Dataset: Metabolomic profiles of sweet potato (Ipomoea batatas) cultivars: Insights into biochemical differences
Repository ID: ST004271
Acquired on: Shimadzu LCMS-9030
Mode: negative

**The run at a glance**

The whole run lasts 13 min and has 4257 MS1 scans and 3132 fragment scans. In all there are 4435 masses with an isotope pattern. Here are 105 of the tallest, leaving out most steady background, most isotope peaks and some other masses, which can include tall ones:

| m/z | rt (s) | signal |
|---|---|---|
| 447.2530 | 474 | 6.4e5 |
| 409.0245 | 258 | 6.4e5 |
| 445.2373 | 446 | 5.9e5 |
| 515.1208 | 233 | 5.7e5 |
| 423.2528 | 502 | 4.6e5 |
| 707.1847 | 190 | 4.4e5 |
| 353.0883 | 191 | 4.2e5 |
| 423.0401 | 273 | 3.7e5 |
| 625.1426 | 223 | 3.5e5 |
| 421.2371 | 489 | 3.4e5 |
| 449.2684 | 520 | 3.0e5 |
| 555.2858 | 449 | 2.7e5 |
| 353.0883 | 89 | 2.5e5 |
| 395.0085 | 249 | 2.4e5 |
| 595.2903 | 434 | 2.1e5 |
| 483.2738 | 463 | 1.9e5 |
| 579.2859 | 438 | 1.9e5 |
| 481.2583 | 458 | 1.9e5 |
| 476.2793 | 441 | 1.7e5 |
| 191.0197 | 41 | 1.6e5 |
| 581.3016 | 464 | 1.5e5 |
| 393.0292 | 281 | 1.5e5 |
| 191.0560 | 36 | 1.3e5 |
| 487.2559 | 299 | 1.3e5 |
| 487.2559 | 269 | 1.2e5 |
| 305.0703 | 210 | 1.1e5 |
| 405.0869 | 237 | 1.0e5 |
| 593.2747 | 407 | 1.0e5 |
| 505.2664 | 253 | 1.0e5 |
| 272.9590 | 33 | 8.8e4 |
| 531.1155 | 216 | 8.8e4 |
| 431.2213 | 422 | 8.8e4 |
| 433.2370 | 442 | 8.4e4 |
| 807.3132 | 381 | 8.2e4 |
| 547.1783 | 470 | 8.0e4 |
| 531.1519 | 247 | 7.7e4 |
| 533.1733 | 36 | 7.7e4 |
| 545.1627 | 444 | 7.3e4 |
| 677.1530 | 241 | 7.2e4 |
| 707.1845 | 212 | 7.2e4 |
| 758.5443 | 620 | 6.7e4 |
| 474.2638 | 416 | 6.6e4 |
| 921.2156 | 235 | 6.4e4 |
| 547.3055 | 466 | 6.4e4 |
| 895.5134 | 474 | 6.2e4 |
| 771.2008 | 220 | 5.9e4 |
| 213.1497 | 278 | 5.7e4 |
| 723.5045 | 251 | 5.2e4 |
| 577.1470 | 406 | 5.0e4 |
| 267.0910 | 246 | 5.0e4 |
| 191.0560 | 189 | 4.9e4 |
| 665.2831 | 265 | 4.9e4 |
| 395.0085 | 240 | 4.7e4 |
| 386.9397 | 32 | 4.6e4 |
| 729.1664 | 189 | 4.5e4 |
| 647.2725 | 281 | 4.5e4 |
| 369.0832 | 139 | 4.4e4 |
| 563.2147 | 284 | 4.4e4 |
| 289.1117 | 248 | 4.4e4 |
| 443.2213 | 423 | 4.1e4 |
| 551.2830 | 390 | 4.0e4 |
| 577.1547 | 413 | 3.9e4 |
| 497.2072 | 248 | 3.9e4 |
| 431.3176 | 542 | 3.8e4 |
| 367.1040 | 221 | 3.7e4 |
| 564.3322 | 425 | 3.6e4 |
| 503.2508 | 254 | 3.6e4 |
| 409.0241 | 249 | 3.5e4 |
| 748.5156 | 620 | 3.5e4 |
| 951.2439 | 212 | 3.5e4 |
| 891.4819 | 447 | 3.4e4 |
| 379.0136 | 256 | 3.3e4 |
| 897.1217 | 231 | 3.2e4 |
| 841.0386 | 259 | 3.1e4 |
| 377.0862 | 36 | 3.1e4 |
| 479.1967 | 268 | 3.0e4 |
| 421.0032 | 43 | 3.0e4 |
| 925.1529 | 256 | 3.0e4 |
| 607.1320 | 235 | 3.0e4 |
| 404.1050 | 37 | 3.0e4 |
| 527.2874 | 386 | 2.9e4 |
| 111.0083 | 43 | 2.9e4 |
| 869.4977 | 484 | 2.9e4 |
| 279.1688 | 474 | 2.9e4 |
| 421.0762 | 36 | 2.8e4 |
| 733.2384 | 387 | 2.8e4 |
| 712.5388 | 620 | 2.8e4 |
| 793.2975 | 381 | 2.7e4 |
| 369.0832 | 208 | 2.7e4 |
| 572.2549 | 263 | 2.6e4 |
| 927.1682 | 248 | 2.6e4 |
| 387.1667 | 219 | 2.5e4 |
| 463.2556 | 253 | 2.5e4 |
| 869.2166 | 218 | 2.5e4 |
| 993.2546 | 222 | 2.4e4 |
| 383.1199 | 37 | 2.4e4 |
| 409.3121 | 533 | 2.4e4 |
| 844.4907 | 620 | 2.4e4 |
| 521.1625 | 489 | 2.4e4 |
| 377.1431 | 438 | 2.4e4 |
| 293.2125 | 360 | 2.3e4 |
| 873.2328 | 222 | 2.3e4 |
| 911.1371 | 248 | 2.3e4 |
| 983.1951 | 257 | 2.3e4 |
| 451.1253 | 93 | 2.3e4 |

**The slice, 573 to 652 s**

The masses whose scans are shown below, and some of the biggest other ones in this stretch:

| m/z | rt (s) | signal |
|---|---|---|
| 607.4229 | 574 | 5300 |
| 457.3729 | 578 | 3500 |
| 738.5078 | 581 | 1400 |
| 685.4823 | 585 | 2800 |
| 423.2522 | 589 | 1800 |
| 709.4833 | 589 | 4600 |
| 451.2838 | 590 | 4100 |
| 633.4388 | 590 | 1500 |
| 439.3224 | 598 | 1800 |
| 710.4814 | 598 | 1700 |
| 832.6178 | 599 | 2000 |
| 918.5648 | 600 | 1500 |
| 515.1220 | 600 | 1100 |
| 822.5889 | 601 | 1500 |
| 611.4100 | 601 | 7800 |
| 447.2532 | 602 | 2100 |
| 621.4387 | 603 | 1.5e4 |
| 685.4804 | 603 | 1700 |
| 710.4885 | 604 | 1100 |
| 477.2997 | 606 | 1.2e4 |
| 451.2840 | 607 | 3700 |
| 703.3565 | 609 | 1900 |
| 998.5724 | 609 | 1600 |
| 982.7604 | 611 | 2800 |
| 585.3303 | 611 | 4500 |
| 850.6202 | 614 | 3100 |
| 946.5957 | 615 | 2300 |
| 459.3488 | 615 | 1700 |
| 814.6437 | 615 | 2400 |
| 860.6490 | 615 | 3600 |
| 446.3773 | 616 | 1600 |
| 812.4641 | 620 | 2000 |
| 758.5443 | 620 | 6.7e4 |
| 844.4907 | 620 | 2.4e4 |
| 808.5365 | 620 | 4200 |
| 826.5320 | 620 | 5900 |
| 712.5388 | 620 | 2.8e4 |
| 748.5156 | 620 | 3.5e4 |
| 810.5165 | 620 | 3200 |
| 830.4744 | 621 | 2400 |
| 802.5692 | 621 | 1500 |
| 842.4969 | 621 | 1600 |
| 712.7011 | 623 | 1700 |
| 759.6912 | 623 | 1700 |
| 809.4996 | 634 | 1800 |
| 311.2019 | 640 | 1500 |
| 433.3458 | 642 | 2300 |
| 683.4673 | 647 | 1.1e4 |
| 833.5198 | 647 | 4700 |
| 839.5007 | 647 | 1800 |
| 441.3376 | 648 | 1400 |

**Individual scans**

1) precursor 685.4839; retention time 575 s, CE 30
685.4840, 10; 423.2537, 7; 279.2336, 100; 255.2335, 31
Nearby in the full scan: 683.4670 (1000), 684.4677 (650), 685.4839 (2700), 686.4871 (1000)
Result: Ion C38H70O8P-, likely [M-H]- of C38H71O8P; structure open. (p = 0.99). Class: Glycerophospholipids.
Possible structures for C38H71O8P [M-H]- (probability): CCCCCC=CCC=CCCCCCCCC(=O)OCC(COP(=O)(O)OC)OC(=O)CCCCCCCCCCCCCCC (in silico), p=0.13 | CCCCCCC=CCCCCCCCC(=O)OCC(COP(=O)(O)OC)OC(=O)CCCCCCCC=CCCCCCCCC, p=0.11 | CCCCCCCC=CCCCCCCCC(=O)OCC(COP(=O)(O)OC)OC(=O)CCCCCCCC=CCCCCCCC, p=0.04 | not listed, p=0.72
Peak assignments: 255.2335 C16H31O2- | 279.2336 C18H31O2- | 685.4840 C38H70O8P- (precursor)

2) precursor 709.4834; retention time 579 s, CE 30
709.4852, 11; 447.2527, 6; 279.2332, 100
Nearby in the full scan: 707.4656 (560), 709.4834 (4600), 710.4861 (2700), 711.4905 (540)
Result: Ion C40H70O8P-, likely [M-H]- of C40H71O8P; structure open. (p = 0.99). Class: Glycerophospholipids.
Possible structures for C40H71O8P [M-H]- (probability): CCC=CCC=CCC=CCCCCCCCC(=O)OC(COC(=O)CCCCCCCC=CCCCCCCCC)COP(=O)(O)OC, p=0.25 | CCC=CCC=CCC=CCCCCCCCCCC(=O)OC(COC(=O)CCCCCCCC=CCCCCCC)COP(=O)(O)OC, p=0.07 | CCCCC=CCC=CCCCCCCCC(=O)OCC(COP(=O)(O)OCC)OC(=O)CCCCCCCC=CCC=CCCCCC, p=0.06 | CCCC=CCC=CCCCCCCCC(=O)OCC(COP(=O)(O)OCCC)OC(=O)CCCCCCCC=CCC=CCCCCC, p=0.04 | not listed, p=0.58
Peak assignments: 279.2332 C18H31O2- | 447.2527 C22H40O7P- | 709.4852 C40H70O8P- (precursor)

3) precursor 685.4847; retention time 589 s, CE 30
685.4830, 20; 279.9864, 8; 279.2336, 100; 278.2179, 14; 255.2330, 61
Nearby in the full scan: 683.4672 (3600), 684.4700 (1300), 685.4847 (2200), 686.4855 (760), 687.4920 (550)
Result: A weak lead: PA 35:2, C38H71O8P, [M-H]-. (p = 0.60).
Peak assignments: 255.2330 C16H31O2- | 279.2336 C18H31O2- | 685.4830 C38H70O8P- (precursor)

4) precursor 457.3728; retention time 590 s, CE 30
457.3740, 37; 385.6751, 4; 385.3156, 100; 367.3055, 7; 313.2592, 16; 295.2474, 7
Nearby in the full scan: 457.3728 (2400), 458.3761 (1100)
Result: Ranked ion formulas (unconfirmed): C27H53O3S- 0.19.

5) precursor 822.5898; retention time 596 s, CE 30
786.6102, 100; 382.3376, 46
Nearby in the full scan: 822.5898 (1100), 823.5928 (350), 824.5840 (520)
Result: A weak lead: HexCer 38:1;O4, C44H85NO10, [M+Cl]-. (p = 0.60).
Peak assignments: 786.6102 C44H84NO10- (HCl lost)

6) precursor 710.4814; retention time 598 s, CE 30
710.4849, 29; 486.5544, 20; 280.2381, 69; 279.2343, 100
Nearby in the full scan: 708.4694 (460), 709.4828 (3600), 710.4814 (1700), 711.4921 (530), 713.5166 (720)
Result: Best ion formula, uncertain: C40H70O8P-. The selected precursor is its M+1 isotope peak.

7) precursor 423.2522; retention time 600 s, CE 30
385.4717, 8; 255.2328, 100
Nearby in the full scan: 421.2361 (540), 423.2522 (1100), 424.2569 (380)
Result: [M-H]- of C20H41O7P; a weak lead is CCCCCCCCCCCCCCCC(=O)OCC(O)COP(=O)(O)OC or something close to it. (p = 0.51). Class: Glycerophospholipids. A better scan would help confirm this.
Peak assignments: 255.2328 C16H31O2-

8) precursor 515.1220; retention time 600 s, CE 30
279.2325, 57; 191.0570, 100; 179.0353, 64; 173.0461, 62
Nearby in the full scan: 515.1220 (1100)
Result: Ion formula C25H23O12-; adduct and structure open. A better scan would help confirm this.

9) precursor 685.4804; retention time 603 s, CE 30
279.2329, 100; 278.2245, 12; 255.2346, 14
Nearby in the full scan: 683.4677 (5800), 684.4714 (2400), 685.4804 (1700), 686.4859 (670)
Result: A weak lead: PA 35:2, C38H71O8P, [M-H]-. (p = 0.60).
Peak assignments: 278.2245 C18H30O2-• | 279.2329 C18H31O2-

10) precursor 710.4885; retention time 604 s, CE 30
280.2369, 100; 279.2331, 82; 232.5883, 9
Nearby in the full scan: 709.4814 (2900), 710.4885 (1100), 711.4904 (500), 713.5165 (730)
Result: Ion formula C40H70O8P-; adduct and structure open. The selected precursor is its M+1 isotope peak.

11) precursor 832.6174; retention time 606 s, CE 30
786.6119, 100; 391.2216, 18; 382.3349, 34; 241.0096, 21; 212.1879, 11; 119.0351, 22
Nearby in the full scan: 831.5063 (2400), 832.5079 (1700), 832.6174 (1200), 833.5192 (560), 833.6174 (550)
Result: Appears at about the same time as scan 5, and the two masses fit one molecule, C44H85NO10, as [M+Cl]- there and [M+HCOO]- here. That would make the ion C45H86NO12-.
Peak assignments: 119.0351 C4H7O4- | 786.6119 C44H84NO10- (CH2O2 lost)

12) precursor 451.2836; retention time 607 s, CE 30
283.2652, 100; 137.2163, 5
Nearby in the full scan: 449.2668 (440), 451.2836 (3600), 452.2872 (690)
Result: [M-H]- of C22H45O7P; a weak lead is CCCCCCCCCCCCCCCCCC(=O)OCC(O)COP(=O)(O)OC or something close to it. A better scan would help confirm this. (p = 0.63).
Peak assignments: 283.2652 C18H35O2-

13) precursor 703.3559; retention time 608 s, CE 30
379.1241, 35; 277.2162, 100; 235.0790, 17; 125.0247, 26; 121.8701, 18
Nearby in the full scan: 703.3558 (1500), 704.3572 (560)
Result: Best ion formula, uncertain: C34H55O15-. (p = 0.87).
Possible structures for C34H56O15 [M-H]- (probability): CC(=O)OCC1OC(OC2C(OC(C)CCCC=CCC=CCCCCCCCC(=O)O)OC(COC(C)=O)C(O)C2O)C(O)C(O)C1O, p=0.12 | not listed, p=0.88
Peak assignments: 125.0247 C6H5O3- | 277.2162 C18H29O2- | 379.1241 C15H23O11-

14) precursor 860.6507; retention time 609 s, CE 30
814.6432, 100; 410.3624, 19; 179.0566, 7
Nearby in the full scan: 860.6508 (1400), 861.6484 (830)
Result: Ion formula C47H90NO12-; adduct and structure open. (p = 1.00). Class: Sphingolipids.
Peak assignments: 179.0566 C6H11O6- | 410.3624 C25H48NO3- | 814.6432 C46H88NO10- (CH2O2 lost)

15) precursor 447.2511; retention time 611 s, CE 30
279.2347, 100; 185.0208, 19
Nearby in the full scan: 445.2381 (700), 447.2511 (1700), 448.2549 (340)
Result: Ion formula C22H40O7P-; adduct and structure open. A better scan would help confirm this.

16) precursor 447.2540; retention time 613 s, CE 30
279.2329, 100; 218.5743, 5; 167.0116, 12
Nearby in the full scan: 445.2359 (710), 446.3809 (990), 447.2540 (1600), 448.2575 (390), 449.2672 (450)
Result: [M-H]- of C22H41O7P; a weak lead is CCCCCC=CCC=CCCCCCCCC(=O)OCC(O)COP(=O)(O)OC or something close to it. (p = 0.56). Class: Glycerophospholipids.
Peak assignments: 167.0116 C4H8O5P- | 279.2329 C18H31O2-

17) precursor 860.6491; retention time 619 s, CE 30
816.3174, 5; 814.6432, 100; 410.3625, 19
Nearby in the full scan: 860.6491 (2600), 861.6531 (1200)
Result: Ion formula C47H90NO12-; adduct and structure open. (p = 1.00). Class: Sphingolipids.
Peak assignments: 410.3625 C25H48NO3- | 814.6432 C46H88NO10- (CH2O2 lost)

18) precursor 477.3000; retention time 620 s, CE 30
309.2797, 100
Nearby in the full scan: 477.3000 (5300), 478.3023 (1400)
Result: Best ion formula, uncertain: C29H42NaO4-. This ion alone may not settle the call. (p = 0.66).
Peak assignments: 309.2797 C20H37O2-

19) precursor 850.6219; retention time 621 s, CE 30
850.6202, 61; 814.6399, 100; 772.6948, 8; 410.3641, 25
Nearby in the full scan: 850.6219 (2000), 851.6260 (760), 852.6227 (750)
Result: This mass peaks at the same time as that of scan 14, and together they fit one molecule, C46H89NO10, as [M+HCOO]- there and [M+Cl]- here. A weak lead: HexCer 40:1;O4, C46H89NO10, [M+Cl]-. This ion alone may not settle the call. (p = 0.56).
Peak assignments: 410.3641 C25H48NO3- | 814.6399 C46H88NO10- (HCl lost) | 850.6202 C46H89ClNO10- (precursor)

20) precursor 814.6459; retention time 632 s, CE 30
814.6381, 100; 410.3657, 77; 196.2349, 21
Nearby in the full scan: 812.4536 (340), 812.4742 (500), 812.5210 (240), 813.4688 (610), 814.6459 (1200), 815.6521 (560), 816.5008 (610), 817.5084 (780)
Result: Appears at about the same time as scan 19, and together they fit one molecule, C46H89NO10, as [M+Cl]- there and [M-H]- here. A weak lead: HexCer 40:1;O4, C46H89NO10, [M-H]-. A better scan would help confirm this. (p = 0.67).
Peak assignments: 410.3657 C25H48NO3- | 814.6381 C46H88NO10- (precursor)

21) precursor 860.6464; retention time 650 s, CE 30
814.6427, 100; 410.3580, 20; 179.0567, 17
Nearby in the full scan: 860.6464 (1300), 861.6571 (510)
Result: This mass peaks at the same time as that of scan 19, and together they fit one molecule, C46H89NO10, as [M+Cl]- there and [M+HCOO]- here. The ion is then C47H90NO12-.
Peak assignments: 179.0567 C6H11O6- | 814.6427 C46H88NO10- (CH2O2 lost)

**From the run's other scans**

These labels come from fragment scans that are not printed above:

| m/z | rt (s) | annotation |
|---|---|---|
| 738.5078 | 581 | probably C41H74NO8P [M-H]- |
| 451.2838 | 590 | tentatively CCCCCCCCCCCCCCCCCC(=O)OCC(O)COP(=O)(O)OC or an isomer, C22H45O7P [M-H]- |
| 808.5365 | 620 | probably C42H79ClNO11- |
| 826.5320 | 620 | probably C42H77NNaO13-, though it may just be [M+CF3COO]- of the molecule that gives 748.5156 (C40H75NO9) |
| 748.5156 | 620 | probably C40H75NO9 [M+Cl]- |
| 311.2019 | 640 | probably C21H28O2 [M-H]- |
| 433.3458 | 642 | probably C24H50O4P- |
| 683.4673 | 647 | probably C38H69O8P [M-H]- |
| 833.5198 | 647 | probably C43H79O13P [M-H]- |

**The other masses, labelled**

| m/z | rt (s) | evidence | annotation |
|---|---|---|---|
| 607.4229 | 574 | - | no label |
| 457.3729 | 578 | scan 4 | no label |
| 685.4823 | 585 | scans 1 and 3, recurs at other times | tentatively PA 35:2, C38H71O8P [M-H]- (perhaps background, or a peak's tail) |
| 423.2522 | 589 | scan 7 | tentatively CCCCCCCCCCCCCCCC(=O)OCC(O)COP(=O)(O)OC or an isomer, C20H41O7P [M-H]- |
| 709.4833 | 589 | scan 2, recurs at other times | probably C40H71O8P [M-H]- (perhaps background, or a peak's tail) |
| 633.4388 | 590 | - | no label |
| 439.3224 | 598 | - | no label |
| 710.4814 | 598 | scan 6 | perhaps an isotope peak of C40H70O8P- |
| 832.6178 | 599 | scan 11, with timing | probably [M+HCOO]- of the molecule that gives 822.5889 (tentatively HexCer 38:1;O4) |
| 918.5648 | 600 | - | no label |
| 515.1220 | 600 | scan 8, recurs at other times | probably C25H23O12- (perhaps background, or a peak's tail) |
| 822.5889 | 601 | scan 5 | tentatively HexCer 38:1;O4, C44H85NO10 [M+Cl]- |
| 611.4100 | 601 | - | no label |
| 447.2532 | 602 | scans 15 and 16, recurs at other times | tentatively CCCCCC=CCC=CCCCCCCCC(=O)OCC(O)COP(=O)(O)OC or an isomer, C22H41O7P [M-H]- (perhaps background, or a peak's tail) |
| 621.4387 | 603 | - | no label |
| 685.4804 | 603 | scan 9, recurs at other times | tentatively PA 35:2, C38H71O8P [M-H]- (perhaps background, or a peak's tail) |
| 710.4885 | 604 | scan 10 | perhaps an isotope peak of C40H70O8P- |
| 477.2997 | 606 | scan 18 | tentatively C29H42NaO4- |
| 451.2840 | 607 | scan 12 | tentatively CCCCCCCCCCCCCCCCCC(=O)OCC(O)COP(=O)(O)OC or an isomer, C22H45O7P [M-H]- |
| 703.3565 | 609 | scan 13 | tentatively C34H55O15- |
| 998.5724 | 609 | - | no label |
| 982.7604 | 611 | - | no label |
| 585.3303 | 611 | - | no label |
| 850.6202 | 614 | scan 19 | tentatively HexCer 40:1;O4, C46H89NO10 [M+Cl]- |
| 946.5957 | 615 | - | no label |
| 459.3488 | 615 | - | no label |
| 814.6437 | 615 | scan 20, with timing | probably [M-H]- of the molecule that gives 850.6202 (tentatively HexCer 40:1;O4) |
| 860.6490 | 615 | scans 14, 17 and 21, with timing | probably [M+HCOO]- of the molecule that gives 850.6202 (tentatively HexCer 40:1;O4) |
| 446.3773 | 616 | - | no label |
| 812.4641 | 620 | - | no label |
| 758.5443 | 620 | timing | probably [M+HCOO]- of the molecule that gives 748.5156 (C40H75NO9) |
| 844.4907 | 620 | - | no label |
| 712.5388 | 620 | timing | probably [M-H]- of the molecule that gives 748.5156 (C40H75NO9) |
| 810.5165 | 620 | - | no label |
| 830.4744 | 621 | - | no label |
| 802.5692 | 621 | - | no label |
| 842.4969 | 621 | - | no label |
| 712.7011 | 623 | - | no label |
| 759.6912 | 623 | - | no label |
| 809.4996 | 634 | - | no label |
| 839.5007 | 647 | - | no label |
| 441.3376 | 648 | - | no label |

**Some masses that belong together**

- At 601 s, 2 masses probably come from one molecule, tentatively HexCer 38:1;O4 (C44H85NO10): 822.5889 [M+Cl]- and 832.6178 [M+HCOO]-.
- At 614 s, 3 masses probably come from one molecule, tentatively HexCer 40:1;O4 (C46H89NO10): 850.6202 [M+Cl]-, 814.6437 [M-H]- and 860.6490 [M+HCOO]-.
- At 620 s, 3 masses probably come from one molecule, C40H75NO9: 748.5156 [M+Cl]-, 712.5388 [M-H]- and 758.5443 [M+HCOO]-.